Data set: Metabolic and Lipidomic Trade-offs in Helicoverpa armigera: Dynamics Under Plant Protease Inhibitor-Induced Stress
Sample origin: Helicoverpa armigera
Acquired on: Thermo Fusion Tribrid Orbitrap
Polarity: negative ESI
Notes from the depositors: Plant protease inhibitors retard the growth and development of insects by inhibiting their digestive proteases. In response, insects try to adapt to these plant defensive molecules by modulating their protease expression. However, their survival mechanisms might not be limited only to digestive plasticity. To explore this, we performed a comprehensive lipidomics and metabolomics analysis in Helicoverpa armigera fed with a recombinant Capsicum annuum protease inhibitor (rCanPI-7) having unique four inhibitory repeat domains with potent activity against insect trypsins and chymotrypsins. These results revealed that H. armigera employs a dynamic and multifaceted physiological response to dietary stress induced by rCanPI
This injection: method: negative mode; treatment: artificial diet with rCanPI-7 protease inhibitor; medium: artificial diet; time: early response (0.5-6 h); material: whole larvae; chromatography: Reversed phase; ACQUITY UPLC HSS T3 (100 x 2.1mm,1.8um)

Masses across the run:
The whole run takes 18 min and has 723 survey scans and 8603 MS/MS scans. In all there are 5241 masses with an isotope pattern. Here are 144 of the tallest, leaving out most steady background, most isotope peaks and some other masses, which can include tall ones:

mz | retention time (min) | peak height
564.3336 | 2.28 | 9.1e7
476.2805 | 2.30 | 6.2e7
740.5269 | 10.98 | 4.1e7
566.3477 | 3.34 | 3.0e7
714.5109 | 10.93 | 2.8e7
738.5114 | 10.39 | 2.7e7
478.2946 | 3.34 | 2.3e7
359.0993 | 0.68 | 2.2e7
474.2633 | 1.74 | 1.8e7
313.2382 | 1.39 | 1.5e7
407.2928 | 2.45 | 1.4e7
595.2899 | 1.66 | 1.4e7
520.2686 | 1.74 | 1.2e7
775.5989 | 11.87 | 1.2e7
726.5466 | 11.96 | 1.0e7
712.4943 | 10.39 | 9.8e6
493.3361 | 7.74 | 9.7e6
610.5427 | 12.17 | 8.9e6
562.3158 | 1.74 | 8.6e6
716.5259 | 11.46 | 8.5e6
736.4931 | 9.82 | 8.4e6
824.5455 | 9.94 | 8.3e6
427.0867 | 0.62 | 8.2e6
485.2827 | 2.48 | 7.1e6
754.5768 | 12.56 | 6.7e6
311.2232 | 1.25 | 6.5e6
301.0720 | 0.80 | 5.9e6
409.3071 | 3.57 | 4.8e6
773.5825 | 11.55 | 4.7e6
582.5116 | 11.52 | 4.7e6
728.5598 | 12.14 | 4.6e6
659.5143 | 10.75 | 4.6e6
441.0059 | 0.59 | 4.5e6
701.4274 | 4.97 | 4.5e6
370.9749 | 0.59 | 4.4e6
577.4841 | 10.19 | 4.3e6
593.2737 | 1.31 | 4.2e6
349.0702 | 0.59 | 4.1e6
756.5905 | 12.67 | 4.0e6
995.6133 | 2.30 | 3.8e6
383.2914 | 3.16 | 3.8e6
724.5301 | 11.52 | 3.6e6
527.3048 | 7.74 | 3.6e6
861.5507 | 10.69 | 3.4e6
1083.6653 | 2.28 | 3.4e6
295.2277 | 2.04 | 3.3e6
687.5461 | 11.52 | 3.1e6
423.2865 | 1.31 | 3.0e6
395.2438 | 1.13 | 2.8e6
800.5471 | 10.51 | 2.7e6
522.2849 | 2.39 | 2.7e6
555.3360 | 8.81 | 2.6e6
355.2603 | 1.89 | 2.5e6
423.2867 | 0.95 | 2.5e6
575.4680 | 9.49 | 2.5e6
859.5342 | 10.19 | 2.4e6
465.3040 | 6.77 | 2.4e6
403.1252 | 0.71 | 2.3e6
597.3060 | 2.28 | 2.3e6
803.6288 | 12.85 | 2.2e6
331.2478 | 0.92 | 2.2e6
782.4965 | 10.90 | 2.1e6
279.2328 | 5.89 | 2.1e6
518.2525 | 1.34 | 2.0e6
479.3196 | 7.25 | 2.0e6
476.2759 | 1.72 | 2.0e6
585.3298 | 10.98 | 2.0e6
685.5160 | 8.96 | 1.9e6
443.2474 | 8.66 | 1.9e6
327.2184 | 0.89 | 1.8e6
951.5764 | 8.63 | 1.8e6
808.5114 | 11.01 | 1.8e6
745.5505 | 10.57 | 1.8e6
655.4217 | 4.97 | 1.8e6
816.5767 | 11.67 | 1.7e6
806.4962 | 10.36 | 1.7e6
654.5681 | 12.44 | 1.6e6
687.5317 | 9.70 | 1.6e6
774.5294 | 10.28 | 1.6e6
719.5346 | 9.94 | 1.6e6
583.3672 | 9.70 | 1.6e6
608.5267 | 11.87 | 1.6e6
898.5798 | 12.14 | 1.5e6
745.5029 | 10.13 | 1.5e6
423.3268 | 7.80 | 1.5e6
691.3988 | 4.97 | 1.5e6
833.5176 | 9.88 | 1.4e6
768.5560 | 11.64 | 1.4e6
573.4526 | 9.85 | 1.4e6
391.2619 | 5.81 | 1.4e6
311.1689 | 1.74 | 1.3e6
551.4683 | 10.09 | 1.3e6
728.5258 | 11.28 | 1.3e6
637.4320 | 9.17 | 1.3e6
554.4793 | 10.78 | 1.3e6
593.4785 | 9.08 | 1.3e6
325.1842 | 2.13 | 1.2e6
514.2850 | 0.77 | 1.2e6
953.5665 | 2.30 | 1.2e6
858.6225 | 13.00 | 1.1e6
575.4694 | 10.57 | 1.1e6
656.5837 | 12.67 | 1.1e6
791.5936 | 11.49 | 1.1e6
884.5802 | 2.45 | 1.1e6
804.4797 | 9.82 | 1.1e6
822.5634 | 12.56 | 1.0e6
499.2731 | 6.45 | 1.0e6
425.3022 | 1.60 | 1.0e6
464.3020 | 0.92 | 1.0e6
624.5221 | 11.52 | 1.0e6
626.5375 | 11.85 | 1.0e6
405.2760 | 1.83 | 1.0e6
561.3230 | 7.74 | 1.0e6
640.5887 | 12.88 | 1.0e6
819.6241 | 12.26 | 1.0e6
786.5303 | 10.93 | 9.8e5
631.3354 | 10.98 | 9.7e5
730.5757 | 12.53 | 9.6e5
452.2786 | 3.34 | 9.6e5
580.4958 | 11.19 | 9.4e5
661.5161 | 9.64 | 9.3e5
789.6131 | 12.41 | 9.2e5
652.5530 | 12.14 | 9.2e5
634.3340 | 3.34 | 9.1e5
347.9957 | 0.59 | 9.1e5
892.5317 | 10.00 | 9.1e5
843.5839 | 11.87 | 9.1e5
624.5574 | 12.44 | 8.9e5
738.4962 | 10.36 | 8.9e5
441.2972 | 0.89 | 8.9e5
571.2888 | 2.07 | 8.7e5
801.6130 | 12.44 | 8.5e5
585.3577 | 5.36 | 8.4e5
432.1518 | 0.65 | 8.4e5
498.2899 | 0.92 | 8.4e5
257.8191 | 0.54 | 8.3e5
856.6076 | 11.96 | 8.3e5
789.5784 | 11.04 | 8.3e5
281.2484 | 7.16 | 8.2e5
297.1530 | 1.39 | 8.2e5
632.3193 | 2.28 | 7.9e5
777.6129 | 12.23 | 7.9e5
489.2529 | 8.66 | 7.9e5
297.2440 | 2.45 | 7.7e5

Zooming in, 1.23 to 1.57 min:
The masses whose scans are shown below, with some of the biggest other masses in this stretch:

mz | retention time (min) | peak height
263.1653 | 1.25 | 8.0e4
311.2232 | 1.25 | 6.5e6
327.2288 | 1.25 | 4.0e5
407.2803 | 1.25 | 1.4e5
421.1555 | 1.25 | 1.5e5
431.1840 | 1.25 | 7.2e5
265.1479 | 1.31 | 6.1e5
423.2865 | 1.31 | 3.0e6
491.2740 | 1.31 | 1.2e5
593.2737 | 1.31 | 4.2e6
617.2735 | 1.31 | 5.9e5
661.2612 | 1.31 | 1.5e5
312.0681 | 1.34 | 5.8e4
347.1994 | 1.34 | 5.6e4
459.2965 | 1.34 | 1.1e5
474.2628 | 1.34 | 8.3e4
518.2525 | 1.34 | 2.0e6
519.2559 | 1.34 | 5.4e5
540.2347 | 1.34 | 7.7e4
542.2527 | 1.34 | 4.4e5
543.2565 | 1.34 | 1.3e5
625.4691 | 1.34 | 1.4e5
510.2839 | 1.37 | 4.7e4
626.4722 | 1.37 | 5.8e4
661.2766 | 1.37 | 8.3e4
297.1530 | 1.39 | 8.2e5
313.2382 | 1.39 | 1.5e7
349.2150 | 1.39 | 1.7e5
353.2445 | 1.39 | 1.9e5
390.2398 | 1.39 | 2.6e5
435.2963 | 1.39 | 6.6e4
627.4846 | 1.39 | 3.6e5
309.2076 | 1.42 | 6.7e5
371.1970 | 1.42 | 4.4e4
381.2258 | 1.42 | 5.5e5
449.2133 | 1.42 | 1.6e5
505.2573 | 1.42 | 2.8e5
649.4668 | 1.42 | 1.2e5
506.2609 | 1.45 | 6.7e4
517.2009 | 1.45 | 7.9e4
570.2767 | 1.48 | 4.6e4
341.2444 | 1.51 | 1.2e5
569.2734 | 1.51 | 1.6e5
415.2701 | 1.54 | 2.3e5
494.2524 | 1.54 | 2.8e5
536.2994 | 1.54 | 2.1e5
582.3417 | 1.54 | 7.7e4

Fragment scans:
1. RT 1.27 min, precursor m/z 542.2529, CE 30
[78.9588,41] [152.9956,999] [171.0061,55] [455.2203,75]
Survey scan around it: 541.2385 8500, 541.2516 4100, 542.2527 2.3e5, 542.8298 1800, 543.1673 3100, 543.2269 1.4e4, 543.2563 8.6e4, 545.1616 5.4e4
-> A weak lead: LPS 20:5, C26H42NO9P, [M-H]-.
Fragment ions:
- 455.2203 = C23H36O7P- (C3H5NO2 lost)
- 171.0061 = C3H8O6P-
- 152.9956 = C3H6O5P-
- 78.9588 = O3P-

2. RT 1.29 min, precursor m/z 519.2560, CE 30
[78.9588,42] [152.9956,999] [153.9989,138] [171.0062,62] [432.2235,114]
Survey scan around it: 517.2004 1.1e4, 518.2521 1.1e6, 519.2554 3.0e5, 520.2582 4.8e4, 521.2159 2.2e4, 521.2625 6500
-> Probably LPS 18:3, C24H42NO9P, as [M-H]-. What was isolated is the M+1 isotope of that ion.

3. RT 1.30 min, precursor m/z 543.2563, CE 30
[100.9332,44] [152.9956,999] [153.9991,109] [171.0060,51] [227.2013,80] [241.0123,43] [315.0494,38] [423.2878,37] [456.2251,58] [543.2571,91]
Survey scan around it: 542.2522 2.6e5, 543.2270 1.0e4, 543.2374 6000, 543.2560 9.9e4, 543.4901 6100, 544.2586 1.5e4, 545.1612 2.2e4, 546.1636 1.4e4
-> Probably LPS 20:5, C26H42NO9P, as [M-H]-. What was isolated is the M+1 isotope of that ion.

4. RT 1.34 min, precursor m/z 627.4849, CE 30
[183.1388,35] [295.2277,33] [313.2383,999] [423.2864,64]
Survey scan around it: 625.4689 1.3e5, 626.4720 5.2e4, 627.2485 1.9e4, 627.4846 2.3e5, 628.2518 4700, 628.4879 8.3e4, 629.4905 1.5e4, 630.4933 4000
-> Ion formula C36H67O8-; adduct and structure open.
Fragment ions:
- 313.2383 = C18H33O4-

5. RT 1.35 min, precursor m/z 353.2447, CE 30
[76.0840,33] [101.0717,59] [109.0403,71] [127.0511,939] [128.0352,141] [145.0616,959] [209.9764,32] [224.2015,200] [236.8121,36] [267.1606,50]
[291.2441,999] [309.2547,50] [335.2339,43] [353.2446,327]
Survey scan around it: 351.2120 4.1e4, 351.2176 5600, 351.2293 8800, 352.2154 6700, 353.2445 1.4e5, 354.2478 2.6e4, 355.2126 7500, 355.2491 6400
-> Ion formula C19H33N2O4-; adduct and structure open. Likely class: Carboxylic acids and derivatives.
Fragment ions:
- 353.2446 = C19H33N2O4- (precursor)
- 335.2339 = C19H31N2O3- (H2O lost)
- 309.2547 = C18H33N2O2- (CO2 lost)
- 291.2441 = C18H31N2O- (CH2O3 lost)
- 267.1606 = C15H23O4- (C4H10N2 lost)
- 224.2015 = C14H26NO-
- 145.0616 = C5H9N2O3-
- 128.0352 = C5H6NO3-
- 127.0511 = C5H7N2O2-
- 109.0403 = C5H5N2O-
- 101.0717 = C4H9N2O-

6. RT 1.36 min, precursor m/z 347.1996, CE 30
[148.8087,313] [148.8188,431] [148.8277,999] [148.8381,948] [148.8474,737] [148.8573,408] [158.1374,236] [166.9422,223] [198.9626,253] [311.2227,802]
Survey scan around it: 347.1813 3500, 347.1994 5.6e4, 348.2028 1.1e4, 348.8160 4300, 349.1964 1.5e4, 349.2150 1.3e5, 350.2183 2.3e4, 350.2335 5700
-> Best ion formula, uncertain: C18H32ClO4-. This scan alone may not settle the call. Much of the strong signal is not assigned to this ion.

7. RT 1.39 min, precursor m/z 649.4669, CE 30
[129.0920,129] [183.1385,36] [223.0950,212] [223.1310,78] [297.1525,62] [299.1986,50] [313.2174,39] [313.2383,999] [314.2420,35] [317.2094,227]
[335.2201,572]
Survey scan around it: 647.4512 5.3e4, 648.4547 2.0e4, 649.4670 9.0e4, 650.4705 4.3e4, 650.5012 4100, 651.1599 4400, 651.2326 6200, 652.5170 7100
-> Ion formula C36H66NaO8-; adduct and structure open. This ion alone may not settle the call.
Fragment ions:
- 335.2201 = C18H32NaO4-
- 317.2094 = C18H30NaO3-
- 313.2383 = C18H33O4-
- 299.1986 = C18H28NaO2-
- 223.1310 = C11H20NaO3-
- 223.0950 = C10H16NaO4-
- 129.0920 = C7H13O2-

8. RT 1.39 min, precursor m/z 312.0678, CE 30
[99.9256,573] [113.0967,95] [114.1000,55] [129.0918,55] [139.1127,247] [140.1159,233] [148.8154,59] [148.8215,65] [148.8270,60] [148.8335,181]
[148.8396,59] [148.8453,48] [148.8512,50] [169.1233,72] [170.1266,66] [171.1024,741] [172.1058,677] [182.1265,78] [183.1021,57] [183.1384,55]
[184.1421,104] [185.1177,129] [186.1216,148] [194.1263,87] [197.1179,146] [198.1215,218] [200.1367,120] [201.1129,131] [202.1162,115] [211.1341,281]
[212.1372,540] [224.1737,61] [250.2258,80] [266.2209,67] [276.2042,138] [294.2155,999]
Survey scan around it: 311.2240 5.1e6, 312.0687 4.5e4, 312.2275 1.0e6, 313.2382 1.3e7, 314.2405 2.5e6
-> Not annotated. The spectrum may be mixed.

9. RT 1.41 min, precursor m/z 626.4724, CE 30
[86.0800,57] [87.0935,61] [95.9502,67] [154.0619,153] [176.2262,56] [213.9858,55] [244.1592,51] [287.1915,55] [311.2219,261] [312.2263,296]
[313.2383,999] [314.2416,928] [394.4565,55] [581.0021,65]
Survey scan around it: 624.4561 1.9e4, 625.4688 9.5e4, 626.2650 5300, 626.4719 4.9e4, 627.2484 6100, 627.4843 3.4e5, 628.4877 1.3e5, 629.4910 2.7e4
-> Unassigned.

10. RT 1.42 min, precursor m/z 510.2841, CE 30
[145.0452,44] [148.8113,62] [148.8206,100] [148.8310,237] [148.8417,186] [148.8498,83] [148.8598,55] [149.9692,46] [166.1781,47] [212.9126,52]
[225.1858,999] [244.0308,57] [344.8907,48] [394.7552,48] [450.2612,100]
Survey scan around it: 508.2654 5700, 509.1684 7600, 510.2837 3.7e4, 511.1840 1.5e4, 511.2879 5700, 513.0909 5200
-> Lipid: LPC 14:1 (C22H44NO7P, [M+HCOO]-).
Fragment ions:
- 450.2612 = C21H41NO7P- (C2H4O2 lost)
- 225.1858 = C14H25O2-

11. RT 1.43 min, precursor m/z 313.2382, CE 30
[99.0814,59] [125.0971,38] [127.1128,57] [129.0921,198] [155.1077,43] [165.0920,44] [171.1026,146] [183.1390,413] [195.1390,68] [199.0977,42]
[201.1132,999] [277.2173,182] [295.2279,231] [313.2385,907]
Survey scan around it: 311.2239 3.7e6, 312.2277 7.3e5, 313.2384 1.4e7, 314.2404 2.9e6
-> Ion formula C18H33O4-; adduct and structure open.
Fragment ions:
- 313.2385 = C18H33O4- (precursor)
- 295.2279 = C18H31O3- (H2O lost)
- 277.2173 = C18H29O2- (2 H2O lost)
- 201.1132 = C10H17O4-
- 199.0977 = C10H15O4-
- 195.1390 = C12H19O2-
- 183.1390 = C11H19O2-
- 171.1026 = C9H15O3-
- 165.0920 = C10H13O2-
- 155.1077 = C9H15O2-
- 129.0921 = C7H13O2-
- 127.1128 = C8H15O-
- 99.0814 = C6H11O-

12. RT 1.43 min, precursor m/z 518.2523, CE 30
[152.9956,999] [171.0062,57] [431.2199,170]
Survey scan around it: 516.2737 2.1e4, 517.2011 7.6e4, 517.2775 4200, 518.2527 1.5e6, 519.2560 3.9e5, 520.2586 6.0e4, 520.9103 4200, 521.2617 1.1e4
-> Lipid LPS 18:3 (C24H42NO9P, [M-H]-); chains and positions are not fixed.
Fragment ions:
- 431.2199 = C21H36O7P- (C3H5NO2 lost)
- 171.0062 = C3H8O6P-
- 152.9956 = C3H6O5P-

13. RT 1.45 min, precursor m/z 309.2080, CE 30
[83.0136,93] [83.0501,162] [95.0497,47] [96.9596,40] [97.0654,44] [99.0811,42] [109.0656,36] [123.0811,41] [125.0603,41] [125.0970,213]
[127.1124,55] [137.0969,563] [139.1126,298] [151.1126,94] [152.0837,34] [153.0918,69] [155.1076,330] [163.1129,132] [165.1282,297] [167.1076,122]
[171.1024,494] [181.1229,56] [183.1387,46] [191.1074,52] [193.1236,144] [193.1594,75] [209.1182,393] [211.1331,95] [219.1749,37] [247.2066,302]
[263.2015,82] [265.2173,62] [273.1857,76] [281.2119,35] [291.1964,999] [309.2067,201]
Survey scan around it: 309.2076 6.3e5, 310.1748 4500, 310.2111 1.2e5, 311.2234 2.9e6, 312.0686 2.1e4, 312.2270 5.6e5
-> Ion formula C18H29O4-; adduct and structure open.
Fragment ions:
- 309.2067 = C18H29O4- (precursor)
- 291.1964 = C18H27O3- (H2O lost)
- 273.1857 = C18H25O2- (2 H2O lost)
- 265.2173 = C17H29O2- (CO2 lost)
- 263.2015 = C17H27O2- (CH2O2 lost)
- 247.2066 = C17H27O- (CH2O3 lost)
- 211.1331 = C12H19O3- (C6H10O lost)
- 209.1182 = C12H17O3-
- 193.1594 = C13H21O-
- 193.1236 = C12H17O2-
- 191.1074 = C12H15O2-
- 183.1387 = C11H19O2-
- 181.1229 = C11H17O2-
- 171.1024 = C9H15O3-
- 167.1076 = C10H15O2-
- 165.1282 = C11H17O-
- 163.1129 = C11H15O-
- 155.1076 = C9H15O2-
- 153.0918 = C9H13O2-
- 151.1126 = C10H15O-
- 139.1126 = C9H15O-
- 137.0969 = C9H13O-
- 127.1124 = C8H15O-
- 125.0970 = C8H13O-
- 125.0603 = C7H9O2-
- 123.0811 = C8H11O-
- 99.0811 = C6H11O-
- 97.0654 = C6H9O-
- 95.0497 = C6H7O-
- 83.0501 = C5H7O-
- 83.0136 = C4H3O2-

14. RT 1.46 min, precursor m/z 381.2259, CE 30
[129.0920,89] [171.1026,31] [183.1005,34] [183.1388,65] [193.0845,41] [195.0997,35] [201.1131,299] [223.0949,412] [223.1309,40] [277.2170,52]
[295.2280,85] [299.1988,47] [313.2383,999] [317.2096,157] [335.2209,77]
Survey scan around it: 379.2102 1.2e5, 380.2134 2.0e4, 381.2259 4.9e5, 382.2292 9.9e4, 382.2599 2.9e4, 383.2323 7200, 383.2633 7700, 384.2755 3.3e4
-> Comes out with scan 11, and together they fit one molecule, C18H34O4, as [M-H]- there and [M-H+HCOONa]- here. The ion is then C19H34NaO6-.
Fragment ions:
- 335.2209 = C18H32NaO4- (CH2O2 lost)
- 317.2096 = C18H30NaO3- (CH2O2 + H2O lost)
- 313.2383 = C18H33O4- (CHNaO2 lost)
- 295.2280 = C18H31O3- (CH3NaO3 lost)
- 277.2170 = C18H29O2-
- 223.0949 = C10H16NaO4-
- 201.1131 = C10H17O4-
- 193.0845 = C9H14NaO3-
- 183.1388 = C11H19O2-
- 129.0920 = C7H13O2-

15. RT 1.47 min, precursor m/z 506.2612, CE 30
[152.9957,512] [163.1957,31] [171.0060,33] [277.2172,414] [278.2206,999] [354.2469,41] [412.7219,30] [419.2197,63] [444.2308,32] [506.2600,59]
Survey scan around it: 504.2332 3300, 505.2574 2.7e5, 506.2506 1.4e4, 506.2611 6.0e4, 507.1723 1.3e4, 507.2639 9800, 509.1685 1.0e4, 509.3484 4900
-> Ion formula C24H42O9P-; adduct and structure open. What was isolated is the M+1 isotope of that ion.

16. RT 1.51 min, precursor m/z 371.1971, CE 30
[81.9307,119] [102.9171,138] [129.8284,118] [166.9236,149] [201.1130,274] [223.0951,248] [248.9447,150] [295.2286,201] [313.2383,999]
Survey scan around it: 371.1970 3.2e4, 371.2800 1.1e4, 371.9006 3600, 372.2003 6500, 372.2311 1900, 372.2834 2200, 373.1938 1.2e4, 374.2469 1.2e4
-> Ion formula C18H33ClNaO4-; adduct and structure open. This ion alone may not settle the call.
Fragment ions:
- 313.2383 = C18H33O4- (ClNa lost)
- 295.2286 = C18H31O3-
- 223.0951 = C10H16NaO4-
- 201.1130 = C10H17O4-

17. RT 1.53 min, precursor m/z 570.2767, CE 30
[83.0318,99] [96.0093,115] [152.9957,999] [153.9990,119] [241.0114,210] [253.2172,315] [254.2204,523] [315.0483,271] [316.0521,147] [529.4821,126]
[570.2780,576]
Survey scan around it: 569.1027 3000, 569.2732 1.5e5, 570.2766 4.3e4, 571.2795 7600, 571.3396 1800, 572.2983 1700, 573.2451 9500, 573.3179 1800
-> Ion formula C25H46O12P-; adduct and structure open. What was isolated is the M+1 isotope of that ion.

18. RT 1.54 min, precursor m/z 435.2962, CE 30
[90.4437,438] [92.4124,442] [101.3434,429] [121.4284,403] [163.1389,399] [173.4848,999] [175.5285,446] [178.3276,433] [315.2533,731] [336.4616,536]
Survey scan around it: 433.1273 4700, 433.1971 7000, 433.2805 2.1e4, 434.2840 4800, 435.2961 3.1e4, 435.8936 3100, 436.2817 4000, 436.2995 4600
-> Best ion formula, uncertain: C22H43O8-. This scan alone may not settle the call. Much of the strong signal is not assigned to this ion.

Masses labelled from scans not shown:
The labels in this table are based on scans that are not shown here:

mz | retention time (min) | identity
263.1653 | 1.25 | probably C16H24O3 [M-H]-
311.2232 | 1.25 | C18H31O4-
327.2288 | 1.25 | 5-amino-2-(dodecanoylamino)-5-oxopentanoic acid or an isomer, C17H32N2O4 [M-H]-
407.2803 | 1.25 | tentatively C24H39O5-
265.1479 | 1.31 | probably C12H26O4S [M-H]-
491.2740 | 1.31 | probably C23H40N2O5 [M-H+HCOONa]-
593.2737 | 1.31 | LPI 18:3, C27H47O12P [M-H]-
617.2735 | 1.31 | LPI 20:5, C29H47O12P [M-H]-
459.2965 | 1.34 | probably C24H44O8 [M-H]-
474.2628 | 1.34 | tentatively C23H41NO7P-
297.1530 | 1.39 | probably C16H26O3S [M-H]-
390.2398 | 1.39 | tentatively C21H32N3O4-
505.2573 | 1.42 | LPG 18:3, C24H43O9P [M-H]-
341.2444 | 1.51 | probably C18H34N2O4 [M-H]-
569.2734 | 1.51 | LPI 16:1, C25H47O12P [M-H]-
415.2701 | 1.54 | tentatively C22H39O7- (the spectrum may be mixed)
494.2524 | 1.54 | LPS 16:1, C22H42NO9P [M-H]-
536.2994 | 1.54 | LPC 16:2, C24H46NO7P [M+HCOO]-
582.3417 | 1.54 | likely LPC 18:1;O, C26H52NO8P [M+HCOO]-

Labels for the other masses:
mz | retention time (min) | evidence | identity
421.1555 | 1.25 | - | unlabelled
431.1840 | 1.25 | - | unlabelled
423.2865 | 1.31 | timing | probably [M-H]- of the molecule that gives 491.2740 (C23H40N2O5)
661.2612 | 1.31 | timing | probably [M-H+HCOONa]- of the molecule that gives 593.2737 (LPI 18:3)
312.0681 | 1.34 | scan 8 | unlabelled
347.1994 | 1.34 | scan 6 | tentatively C18H32ClO4- (the spectrum may be mixed)
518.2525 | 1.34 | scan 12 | LPS 18:3, C24H42NO9P [M-H]-
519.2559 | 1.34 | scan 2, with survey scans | probably an isotope peak of 518.2525
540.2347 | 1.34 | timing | probably [M+Na-2H]- of the molecule that gives 518.2525 (LPS 18:3)
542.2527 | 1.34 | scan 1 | tentatively LPS 20:5, C26H42NO9P [M-H]-
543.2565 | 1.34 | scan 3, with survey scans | probably an isotope peak of 542.2527
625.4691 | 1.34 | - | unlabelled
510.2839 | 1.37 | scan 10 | LPC 14:1, C22H44NO7P [M+HCOO]-
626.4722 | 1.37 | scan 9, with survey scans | probably an isotope peak of 625.4691
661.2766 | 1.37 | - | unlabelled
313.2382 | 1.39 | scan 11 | C18H33O4-, which with 349.2150, 381.2258, 627.4846 and 649.4668 fits [M-H]- of C18H34O4
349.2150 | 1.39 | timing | probably [M+Cl]- of the molecule that gives 313.2382 (C18H34O4)
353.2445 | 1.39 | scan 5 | C19H33N2O4-
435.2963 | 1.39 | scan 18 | tentatively C22H43O8- (the spectrum may be mixed)
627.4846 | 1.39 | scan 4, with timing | probably [2M-H]- of the molecule that gives 313.2382 (C18H34O4)
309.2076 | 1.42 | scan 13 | C18H29O4-
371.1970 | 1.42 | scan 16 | probably C18H33ClNaO4-
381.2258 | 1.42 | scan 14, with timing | probably [M-H+HCOONa]- of the molecule that gives 313.2382 (C18H34O4)
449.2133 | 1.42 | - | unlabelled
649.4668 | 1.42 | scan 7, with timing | probably [2M+Na-2H]- of the molecule that gives 313.2382 (C18H34O4)
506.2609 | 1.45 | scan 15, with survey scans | probably an isotope peak of 505.2573
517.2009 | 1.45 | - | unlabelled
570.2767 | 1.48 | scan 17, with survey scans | probably an isotope peak of 569.2734

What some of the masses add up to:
- At 1.31 min, 2 masses probably come from one molecule, LPI 18:3 (C27H47O12P): 593.2737 [M-H]- and 661.2612 [M-H+HCOONa]-.
- At 1.31 min, 2 masses probably come from one molecule, C23H40N2O5: 491.2740 [M-H+HCOONa]- and 423.2865 [M-H]-.
- At 1.34 min, 2 masses probably come from one molecule, LPS 18:3 (C24H42NO9P): 518.2525 [M-H]- and 540.2347 [M+Na-2H]-.
- At 1.39 min, 5 masses probably come from one molecule, C18H34O4: 313.2382 [M-H]-, 349.2150 [M+Cl]-, 381.2258 [M-H+HCOONa]-, 627.4846 [2M-H]- and 649.4668 [2M+Na-2H]-.